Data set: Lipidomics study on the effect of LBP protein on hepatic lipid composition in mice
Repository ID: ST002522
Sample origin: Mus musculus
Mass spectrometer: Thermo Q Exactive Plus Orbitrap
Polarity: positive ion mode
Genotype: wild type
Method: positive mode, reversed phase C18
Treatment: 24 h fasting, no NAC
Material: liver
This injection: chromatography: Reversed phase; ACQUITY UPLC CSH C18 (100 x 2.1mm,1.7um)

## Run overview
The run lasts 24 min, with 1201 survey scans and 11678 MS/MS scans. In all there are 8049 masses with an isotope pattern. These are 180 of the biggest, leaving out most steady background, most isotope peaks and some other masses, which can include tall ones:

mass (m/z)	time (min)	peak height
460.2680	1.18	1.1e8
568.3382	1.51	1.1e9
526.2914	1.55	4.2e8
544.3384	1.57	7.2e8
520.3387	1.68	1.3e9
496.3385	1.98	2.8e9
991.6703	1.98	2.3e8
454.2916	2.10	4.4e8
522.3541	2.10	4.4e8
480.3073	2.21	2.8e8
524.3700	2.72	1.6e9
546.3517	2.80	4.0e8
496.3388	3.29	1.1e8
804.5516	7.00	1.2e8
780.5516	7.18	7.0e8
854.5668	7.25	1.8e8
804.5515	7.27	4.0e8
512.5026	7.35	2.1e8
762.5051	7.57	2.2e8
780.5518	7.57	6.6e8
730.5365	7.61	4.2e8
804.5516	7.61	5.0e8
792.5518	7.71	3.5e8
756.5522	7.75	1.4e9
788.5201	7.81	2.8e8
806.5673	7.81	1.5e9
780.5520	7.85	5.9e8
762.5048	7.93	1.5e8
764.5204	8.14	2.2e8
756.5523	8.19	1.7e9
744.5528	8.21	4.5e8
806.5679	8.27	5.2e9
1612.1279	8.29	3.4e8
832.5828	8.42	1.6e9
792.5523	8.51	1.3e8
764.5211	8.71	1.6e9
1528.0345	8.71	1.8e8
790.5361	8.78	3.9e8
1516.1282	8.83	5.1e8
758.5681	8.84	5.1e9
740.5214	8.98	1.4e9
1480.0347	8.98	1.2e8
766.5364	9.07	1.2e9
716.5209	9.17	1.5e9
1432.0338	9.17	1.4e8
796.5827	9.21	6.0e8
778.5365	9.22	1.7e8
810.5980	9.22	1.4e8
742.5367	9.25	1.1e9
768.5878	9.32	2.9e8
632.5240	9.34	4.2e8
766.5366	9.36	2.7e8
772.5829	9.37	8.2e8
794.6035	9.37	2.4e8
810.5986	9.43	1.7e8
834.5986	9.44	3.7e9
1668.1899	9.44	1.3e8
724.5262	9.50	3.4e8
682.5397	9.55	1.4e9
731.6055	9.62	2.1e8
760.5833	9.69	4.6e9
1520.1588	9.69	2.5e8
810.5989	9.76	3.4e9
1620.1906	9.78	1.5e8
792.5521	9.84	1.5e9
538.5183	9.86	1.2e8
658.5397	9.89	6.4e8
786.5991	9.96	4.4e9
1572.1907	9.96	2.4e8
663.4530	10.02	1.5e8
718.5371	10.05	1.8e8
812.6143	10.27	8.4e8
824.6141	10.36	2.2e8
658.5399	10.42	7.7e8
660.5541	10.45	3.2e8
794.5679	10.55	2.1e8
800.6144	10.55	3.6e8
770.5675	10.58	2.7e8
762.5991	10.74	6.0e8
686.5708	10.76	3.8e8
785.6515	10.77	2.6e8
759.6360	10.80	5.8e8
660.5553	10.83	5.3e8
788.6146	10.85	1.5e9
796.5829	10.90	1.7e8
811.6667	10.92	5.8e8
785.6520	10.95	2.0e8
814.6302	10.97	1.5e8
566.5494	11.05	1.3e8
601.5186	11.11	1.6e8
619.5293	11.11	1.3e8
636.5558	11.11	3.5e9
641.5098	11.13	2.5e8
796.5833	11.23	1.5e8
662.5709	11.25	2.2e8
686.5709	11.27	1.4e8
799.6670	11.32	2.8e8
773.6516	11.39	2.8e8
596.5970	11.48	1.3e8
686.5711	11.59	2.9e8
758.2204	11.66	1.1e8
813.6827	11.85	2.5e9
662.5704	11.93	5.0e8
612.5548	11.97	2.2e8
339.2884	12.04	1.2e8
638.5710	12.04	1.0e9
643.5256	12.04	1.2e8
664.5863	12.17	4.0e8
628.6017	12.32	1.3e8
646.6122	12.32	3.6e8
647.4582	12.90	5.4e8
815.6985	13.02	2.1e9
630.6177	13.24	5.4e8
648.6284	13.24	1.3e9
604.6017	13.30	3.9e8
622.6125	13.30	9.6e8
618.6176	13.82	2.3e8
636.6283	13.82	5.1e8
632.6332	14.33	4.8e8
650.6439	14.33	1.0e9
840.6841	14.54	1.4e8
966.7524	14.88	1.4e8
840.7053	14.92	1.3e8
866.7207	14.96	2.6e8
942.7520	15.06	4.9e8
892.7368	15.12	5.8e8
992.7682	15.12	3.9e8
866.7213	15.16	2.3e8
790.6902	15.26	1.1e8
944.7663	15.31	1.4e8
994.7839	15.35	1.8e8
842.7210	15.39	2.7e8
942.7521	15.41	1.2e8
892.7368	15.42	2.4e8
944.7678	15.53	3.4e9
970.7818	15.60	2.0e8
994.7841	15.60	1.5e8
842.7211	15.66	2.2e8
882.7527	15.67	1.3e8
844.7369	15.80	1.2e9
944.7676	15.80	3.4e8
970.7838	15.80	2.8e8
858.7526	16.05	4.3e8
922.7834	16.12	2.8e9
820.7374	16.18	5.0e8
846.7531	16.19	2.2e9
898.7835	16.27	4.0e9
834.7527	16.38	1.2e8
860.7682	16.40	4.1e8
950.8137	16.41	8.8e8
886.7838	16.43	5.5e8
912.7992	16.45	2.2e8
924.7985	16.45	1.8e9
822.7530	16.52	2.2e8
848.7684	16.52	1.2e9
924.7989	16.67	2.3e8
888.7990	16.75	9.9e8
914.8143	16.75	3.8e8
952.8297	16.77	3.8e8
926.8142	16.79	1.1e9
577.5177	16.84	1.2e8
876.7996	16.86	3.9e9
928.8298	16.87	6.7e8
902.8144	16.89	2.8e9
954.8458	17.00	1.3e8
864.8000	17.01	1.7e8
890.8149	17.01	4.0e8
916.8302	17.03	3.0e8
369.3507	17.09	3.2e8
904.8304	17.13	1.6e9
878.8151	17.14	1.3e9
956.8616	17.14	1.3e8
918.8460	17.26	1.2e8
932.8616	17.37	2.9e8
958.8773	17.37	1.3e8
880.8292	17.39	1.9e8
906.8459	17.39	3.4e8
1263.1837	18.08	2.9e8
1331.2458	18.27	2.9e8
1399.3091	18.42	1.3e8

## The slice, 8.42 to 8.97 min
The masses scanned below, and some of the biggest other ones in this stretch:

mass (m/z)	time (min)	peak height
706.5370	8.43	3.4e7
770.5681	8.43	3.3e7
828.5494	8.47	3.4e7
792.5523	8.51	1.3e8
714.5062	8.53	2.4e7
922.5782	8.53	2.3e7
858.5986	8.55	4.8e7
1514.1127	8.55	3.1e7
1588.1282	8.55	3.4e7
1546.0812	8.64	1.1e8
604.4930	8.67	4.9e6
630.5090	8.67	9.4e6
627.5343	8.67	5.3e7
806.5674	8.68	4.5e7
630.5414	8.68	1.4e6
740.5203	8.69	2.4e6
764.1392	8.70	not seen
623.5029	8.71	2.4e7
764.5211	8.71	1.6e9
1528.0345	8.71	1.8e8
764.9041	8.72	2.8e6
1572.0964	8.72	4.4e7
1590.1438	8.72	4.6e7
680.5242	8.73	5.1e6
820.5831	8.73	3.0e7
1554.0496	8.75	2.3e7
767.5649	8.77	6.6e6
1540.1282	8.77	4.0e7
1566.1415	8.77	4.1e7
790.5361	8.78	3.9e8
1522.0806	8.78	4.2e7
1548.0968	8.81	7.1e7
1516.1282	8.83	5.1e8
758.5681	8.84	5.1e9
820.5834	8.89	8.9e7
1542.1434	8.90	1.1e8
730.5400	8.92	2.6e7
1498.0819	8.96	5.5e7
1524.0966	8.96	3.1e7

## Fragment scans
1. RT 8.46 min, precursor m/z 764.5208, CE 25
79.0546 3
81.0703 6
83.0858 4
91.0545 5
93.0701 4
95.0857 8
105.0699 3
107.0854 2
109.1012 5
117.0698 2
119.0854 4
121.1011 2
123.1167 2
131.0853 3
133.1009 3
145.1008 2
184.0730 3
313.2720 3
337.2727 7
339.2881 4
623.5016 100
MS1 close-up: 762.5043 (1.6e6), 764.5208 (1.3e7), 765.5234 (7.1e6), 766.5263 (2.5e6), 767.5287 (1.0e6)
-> PE 38:6, C43H74NO8P, [M+H]+; phosphatidylethanolamine by its class-specific fragments.
Peak formulas, by exact mass: 81.0703 = C6H9+ | 91.0545 = C7H7+ | 93.0701 = C7H9+ | 95.0857 = C7H11+ | 109.1012 = C8H13+

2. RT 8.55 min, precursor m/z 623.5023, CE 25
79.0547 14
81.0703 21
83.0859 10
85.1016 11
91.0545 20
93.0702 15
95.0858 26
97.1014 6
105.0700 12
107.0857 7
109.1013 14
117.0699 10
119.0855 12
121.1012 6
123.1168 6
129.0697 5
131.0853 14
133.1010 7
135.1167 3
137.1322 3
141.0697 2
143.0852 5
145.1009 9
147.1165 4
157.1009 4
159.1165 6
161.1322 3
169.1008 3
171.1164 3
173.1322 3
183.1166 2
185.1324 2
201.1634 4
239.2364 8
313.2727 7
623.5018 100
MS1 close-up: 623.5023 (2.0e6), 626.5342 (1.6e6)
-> Likely formula C41H68O5 ([M+H-H2O]+, ion C41H67O4+). Estimated probability 0.95.
Peak formulas, by exact mass: 79.0547 = C6H7+ | 81.0703 = C6H9+ | 83.0859 = C6H11+ | 85.1016 = C6H13+ | 91.0545 = C7H7+ | 93.0702 = C7H9+ | 95.0858 = C7H11+ | 97.1014 = C7H13+ | 105.0700 = C8H9+ | 107.0857 = C8H11+ | 109.1013 = C8H13+ | 117.0699 = C9H9+ | 119.0855 = C9H11+ | 121.1012 = C9H13+ | 123.1168 = C9H15+ | 129.0697 = C10H9+ | 131.0853 = C10H11+ | 133.1010 = C10H13+ | 135.1167 = C10H15+ | 137.1322 = C10H17+ | 141.0697 = C11H9+ | 143.0852 = C11H11+ | 145.1009 = C11H13+ | 147.1165 = C11H15+ | 157.1009 = C12H13+ | 159.1165 = C12H15+ | 161.1322 = C12H17+ | 169.1008 = C13H13+ | 171.1164 = C13H15+ | 173.1322 = C13H17+ | 183.1166 = C14H15+ | 185.1324 = C14H17+ | 201.1634 = C15H21+ | 239.2364 = C16H31O+ | 623.5018 = C41H67O4+ precursor

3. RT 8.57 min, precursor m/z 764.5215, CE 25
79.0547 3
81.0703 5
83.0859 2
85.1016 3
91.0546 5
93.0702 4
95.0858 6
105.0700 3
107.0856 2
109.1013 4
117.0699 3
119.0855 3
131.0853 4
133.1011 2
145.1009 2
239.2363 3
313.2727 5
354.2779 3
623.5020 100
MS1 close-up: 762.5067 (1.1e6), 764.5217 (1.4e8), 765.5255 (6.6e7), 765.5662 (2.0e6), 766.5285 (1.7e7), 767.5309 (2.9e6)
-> Fragments are those of a phosphatidylethanolamine. Mass fits PE 38:6, C43H74NO8P, as [M+H]+.
Peak formulas, by exact mass: 81.0703 = C6H9+ | 91.0546 = C7H7+ | 95.0858 = C7H11+

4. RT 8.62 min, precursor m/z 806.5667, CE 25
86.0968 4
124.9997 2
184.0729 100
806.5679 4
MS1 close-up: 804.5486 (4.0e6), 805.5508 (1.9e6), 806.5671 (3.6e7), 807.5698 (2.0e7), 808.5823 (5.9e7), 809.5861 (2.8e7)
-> [M+H]+ of PC 38:6, C46H80NO8P. Estimated probability 0.97.
Peak formulas, by exact mass: 86.0968 = C5H12N+ | 184.0729 = C5H15NO4P+ | 806.5679 = C46H81NO8P+ precursor

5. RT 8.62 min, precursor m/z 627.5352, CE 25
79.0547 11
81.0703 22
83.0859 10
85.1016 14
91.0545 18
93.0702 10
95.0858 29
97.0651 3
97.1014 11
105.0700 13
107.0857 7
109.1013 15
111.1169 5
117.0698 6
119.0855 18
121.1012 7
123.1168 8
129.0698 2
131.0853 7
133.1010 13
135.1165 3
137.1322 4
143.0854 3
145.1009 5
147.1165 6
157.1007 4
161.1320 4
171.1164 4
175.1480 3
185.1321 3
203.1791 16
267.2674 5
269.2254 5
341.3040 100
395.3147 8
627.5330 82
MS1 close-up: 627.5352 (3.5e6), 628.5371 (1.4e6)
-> Likely formula C41H72O5 ([M+H-H2O]+, ion C41H71O4+). Estimated probability 0.94. Likely class: Glycerolipids.
Peak formulas, by exact mass: 79.0547 = C6H7+ | 81.0703 = C6H9+ | 83.0859 = C6H11+ | 85.1016 = C6H13+ | 91.0545 = C7H7+ | 93.0702 = C7H9+ | 95.0858 = C7H11+ | 97.1014 = C7H13+ | 105.0700 = C8H9+ | 107.0857 = C8H11+ | 109.1013 = C8H13+ | 111.1169 = C8H15+ | 117.0698 = C9H9+ | 119.0855 = C9H11+ | 121.1012 = C9H13+ | 123.1168 = C9H15+ | 131.0853 = C10H11+ | 133.1010 = C10H13+ | 137.1322 = C10H17+ | 145.1009 = C11H13+ | 147.1165 = C11H15+ | 171.1164 = C13H15+ | 203.1791 = C15H23+ | 341.3040 = C21H41O3+ | 395.3147 = C24H43O4+ | 627.5330 = C41H71O4+ precursor

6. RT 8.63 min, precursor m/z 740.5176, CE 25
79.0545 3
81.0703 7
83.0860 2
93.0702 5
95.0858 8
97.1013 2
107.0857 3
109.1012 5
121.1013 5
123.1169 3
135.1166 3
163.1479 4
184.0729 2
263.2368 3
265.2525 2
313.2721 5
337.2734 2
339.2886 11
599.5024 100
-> Lipid: PE 36:4 (C41H74NO8P, [M+H]+). Only the total of carbons and double bonds is known.
Peak formulas, by exact mass: 81.0703 = C6H9+ | 93.0702 = C7H9+ | 95.0858 = C7H11+ | 109.1012 = C8H13+ | 121.1013 = C9H13+ | 339.2886 = C21H39O3+ | 599.5024 = C39H67O4+

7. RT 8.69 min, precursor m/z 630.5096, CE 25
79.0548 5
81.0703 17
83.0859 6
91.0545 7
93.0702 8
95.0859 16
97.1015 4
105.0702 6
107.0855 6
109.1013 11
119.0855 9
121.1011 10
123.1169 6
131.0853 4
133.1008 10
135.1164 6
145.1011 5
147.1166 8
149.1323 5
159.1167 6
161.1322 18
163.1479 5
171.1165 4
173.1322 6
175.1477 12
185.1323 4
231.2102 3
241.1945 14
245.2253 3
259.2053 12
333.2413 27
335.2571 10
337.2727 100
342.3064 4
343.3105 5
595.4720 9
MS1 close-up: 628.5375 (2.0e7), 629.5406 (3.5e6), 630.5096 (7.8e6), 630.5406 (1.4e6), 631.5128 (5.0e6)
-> Level 3: DG 36:6 | C39H64O5 | [M+NH4]+.
Peak formulas, by exact mass: 79.0548 = C6H7+ | 81.0703 = C6H9+ | 83.0859 = C6H11+ | 91.0545 = C7H7+ | 93.0702 = C7H9+ | 95.0859 = C7H11+ | 105.0702 = C8H9+ | 107.0855 = C8H11+ | 109.1013 = C8H13+ | 119.0855 = C9H11+ | 121.1011 = C9H13+ | 123.1169 = C9H15+ | 133.1008 = C10H13+ | 135.1164 = C10H15+ | 145.1011 = C11H13+ | 147.1166 = C11H15+ | 149.1323 = C11H17+ | 159.1167 = C12H15+ | 161.1322 = C12H17+ | 163.1479 = C12H19+ | 171.1165 = C13H15+ | 173.1322 = C13H17+ | 175.1477 = C13H19+ | 241.1945 = C18H25+ | 259.2053 = C18H27O+ | 335.2571 = C21H35O3+ | 595.4720 = C39H63O4+ (loss of H2O + NH3)

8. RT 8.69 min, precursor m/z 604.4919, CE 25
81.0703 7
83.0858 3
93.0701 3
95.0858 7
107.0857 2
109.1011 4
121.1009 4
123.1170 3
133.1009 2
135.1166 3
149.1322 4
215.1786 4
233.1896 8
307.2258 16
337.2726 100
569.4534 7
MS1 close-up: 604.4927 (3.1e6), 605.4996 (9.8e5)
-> Fragments are those of a diacylglycerol. Mass fits DG 16:3_18:2, C37H62O5, as [M+NH4]+. Double-bond positions are not determined.
Peak formulas, by exact mass: 81.0703 = C6H9+ | 95.0858 = C7H11+ | 109.1011 = C8H13+ | 121.1009 = C9H13+ | 233.1896 = C16H25O+

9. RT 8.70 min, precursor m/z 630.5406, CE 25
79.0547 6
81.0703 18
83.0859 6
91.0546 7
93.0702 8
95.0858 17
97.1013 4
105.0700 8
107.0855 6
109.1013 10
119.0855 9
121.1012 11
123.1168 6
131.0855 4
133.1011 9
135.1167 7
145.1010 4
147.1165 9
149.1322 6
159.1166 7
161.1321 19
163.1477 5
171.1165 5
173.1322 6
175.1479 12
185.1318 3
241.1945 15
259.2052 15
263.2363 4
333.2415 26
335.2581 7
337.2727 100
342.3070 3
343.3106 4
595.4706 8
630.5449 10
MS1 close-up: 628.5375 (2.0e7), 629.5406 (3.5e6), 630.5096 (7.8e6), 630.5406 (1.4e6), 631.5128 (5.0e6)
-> By mass alone: 173.1322 C13H17+, 163.1477 C12H19+, 161.1321 C12H17+, 159.1166 C12H15+, 149.1322 C11H17+, 147.1165 C11H15+, 135.1167 C10H15+, 133.1011 C10H13+, 123.1168 C9H15+, 121.1012 C9H13+, 119.0855 C9H11+, 109.1013 C8H13+, 107.0855 C8H11+, 105.0700 C8H9+, 95.0858 C7H11+, 93.0702 C7H9+, 91.0546 C7H7+, 83.0859 C6H11+, 81.0703 C6H9+, 79.0547 C6H7+. Tentative formulas, best first: C35H72N3O6+ 0.09. The spectrum may be mixed.

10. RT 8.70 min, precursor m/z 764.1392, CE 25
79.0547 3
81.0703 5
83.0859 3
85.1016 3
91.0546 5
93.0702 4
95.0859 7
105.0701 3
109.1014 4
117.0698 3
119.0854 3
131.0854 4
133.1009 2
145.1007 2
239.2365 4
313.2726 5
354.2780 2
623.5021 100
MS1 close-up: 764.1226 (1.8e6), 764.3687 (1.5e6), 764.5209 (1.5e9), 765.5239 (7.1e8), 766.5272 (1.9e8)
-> By mass alone: 95.0859 C7H11+, 91.0546 C7H7+.

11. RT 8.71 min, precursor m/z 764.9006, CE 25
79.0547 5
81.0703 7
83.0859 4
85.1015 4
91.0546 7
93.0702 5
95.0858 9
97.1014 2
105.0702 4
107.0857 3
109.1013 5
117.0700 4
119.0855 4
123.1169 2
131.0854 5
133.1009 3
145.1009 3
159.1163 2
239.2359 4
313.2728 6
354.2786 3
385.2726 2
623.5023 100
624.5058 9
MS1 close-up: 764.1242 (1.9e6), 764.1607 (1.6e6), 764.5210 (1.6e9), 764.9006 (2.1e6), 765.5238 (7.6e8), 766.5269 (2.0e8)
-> By mass alone: 131.0854 C10H11+, 109.1013 C8H13+, 95.0858 C7H11+, 93.0702 C7H9+, 91.0546 C7H7+, 81.0703 C6H9+. The spectrum may be mixed.

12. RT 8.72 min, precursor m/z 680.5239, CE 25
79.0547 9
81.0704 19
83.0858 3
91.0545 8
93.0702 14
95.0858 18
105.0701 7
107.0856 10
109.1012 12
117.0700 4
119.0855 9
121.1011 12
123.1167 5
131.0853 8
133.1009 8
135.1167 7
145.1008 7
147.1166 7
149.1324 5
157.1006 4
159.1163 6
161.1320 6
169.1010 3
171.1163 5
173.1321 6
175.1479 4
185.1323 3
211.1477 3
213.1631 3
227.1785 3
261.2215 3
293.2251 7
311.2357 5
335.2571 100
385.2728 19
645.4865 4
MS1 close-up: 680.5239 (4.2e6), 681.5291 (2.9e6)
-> [M+NH4]+ of DG 18:3_22:6, C43H66O5 (rule-based lipid annotation). Chain lengths come from the fragments; sn-positions and double-bond positions are open.
Peak formulas, by exact mass: 79.0547 = C6H7+ | 81.0704 = C6H9+ | 91.0545 = C7H7+ | 93.0702 = C7H9+ | 95.0858 = C7H11+ | 105.0701 = C8H9+ | 107.0856 = C8H11+ | 109.1012 = C8H13+ | 117.0700 = C9H9+ | 119.0855 = C9H11+ | 121.1011 = C9H13+ | 123.1167 = C9H15+ | 131.0853 = C10H11+ | 133.1009 = C10H13+ | 135.1167 = C10H15+ | 145.1008 = C11H13+ | 147.1166 = C11H15+ | 149.1324 = C11H17+ | 159.1163 = C12H15+ | 161.1320 = C12H17+ | 171.1163 = C13H15+ | 173.1321 = C13H17+ | 175.1479 = C13H19+ | 335.2571 = C21H35O3+ | 385.2728 = C25H37O3+ | 645.4865 = C43H65O4+ (loss of H2O + NH3)

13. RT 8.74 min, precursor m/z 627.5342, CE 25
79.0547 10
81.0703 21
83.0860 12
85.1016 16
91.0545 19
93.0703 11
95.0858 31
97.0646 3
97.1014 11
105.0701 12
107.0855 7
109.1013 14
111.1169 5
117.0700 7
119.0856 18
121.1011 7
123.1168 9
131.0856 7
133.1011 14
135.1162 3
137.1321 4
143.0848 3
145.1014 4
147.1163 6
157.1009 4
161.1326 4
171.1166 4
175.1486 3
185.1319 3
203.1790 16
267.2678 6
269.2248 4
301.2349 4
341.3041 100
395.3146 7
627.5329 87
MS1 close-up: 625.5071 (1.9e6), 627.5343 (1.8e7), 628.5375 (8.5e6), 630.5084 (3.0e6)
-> Likely formula C41H72O5 ([M+H-H2O]+, ion C41H71O4+). Estimated probability 0.94. Likely class: Glycerolipids.
Peak formulas, by exact mass: 79.0547 = C6H7+ | 81.0703 = C6H9+ | 83.0860 = C6H11+ | 85.1016 = C6H13+ | 91.0545 = C7H7+ | 93.0703 = C7H9+ | 95.0858 = C7H11+ | 97.1014 = C7H13+ | 105.0701 = C8H9+ | 107.0855 = C8H11+ | 109.1013 = C8H13+ | 111.1169 = C8H15+ | 117.0700 = C9H9+ | 119.0856 = C9H11+ | 121.1011 = C9H13+ | 123.1168 = C9H15+ | 131.0856 = C10H11+ | 133.1011 = C10H13+ | 137.1321 = C10H17+ | 147.1163 = C11H15+ | 161.1326 = C12H17+ | 203.1790 = C15H23+ | 267.2678 = C18H35O+ | 341.3041 = C21H41O3+ | 395.3146 = C24H43O4+ | 627.5329 = C41H71O4+ precursor

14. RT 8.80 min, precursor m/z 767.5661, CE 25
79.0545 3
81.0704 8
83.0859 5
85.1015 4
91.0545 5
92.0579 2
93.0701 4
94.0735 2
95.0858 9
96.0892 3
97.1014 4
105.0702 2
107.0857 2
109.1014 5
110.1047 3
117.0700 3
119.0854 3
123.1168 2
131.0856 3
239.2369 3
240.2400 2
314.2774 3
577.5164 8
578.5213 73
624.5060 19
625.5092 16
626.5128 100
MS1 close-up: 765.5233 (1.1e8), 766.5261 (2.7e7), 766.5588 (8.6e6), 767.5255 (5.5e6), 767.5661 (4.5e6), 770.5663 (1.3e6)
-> By mass alone: 109.1014 C8H13+, 95.0858 C7H11+, 81.0704 C6H9+. The spectrum may be mixed.

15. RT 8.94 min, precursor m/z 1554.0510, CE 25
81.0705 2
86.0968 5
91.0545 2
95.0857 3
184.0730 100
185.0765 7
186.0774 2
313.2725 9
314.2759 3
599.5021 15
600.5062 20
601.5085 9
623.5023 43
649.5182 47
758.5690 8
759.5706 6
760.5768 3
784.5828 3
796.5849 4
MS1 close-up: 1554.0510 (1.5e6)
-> Ion formula C86H152N2NaO16P2+; adduct and structure open. Another ion of the same compound would help confirm this. Much of the strong signal is not assigned to this ion.

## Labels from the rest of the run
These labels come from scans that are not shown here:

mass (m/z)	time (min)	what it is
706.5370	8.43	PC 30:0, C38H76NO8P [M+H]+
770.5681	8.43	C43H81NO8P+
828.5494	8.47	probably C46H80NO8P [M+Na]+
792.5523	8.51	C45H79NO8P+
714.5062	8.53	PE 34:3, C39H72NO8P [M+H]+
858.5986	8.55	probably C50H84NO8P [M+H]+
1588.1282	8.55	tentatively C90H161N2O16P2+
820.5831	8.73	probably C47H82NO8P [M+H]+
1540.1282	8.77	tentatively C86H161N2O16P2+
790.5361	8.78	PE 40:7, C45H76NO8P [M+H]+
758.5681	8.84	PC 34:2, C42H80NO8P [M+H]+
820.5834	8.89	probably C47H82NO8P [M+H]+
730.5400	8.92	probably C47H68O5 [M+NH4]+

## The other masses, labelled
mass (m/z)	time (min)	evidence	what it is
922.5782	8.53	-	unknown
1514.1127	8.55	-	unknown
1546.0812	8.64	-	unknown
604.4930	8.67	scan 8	DG 16:3_18:2, C37H62O5 [M+NH4]+
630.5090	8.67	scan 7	DG 36:6, C39H64O5 [M+NH4]+
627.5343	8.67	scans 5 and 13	probably C41H72O5 [M+H-H2O]+
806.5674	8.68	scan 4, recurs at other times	PC 38:6, C46H80NO8P [M+H]+ (perhaps background, or a peak's tail)
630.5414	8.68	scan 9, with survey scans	probably an isotope peak of 627.5343
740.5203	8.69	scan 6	PE 36:4, C41H74NO8P [M+H]+
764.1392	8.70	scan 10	unknown
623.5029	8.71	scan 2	probably C41H68O5 [M+H-H2O]+
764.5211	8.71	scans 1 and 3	PE 38:6, C43H74NO8P [M+H]+
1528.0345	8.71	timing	probably [2M+H]+ of the molecule that gives 764.5211 (PE 38:6)
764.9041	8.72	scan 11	unknown
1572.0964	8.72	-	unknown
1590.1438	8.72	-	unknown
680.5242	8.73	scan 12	DG 18:3_22:6, C43H66O5 [M+NH4]+
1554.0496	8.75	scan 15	probably C86H152N2NaO16P2+ (the spectrum may be mixed)
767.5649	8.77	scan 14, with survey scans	probably an isotope peak of 766.5581
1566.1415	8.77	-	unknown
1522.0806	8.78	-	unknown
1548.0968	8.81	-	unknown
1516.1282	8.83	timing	probably [2M+H]+ of the molecule that gives 758.5681 (PC 34:2)
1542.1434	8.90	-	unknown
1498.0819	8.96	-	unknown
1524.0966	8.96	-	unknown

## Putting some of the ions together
- At 8.71 min, 2 masses probably come from one molecule, PE 38:6 (C43H74NO8P): 764.5211 [M+H]+ and 1528.0345 [2M+H]+.
- At 8.84 min, 2 masses probably come from one molecule, PC 34:2 (C42H80NO8P): 758.5681 [M+H]+ and 1516.1282 [2M+H]+.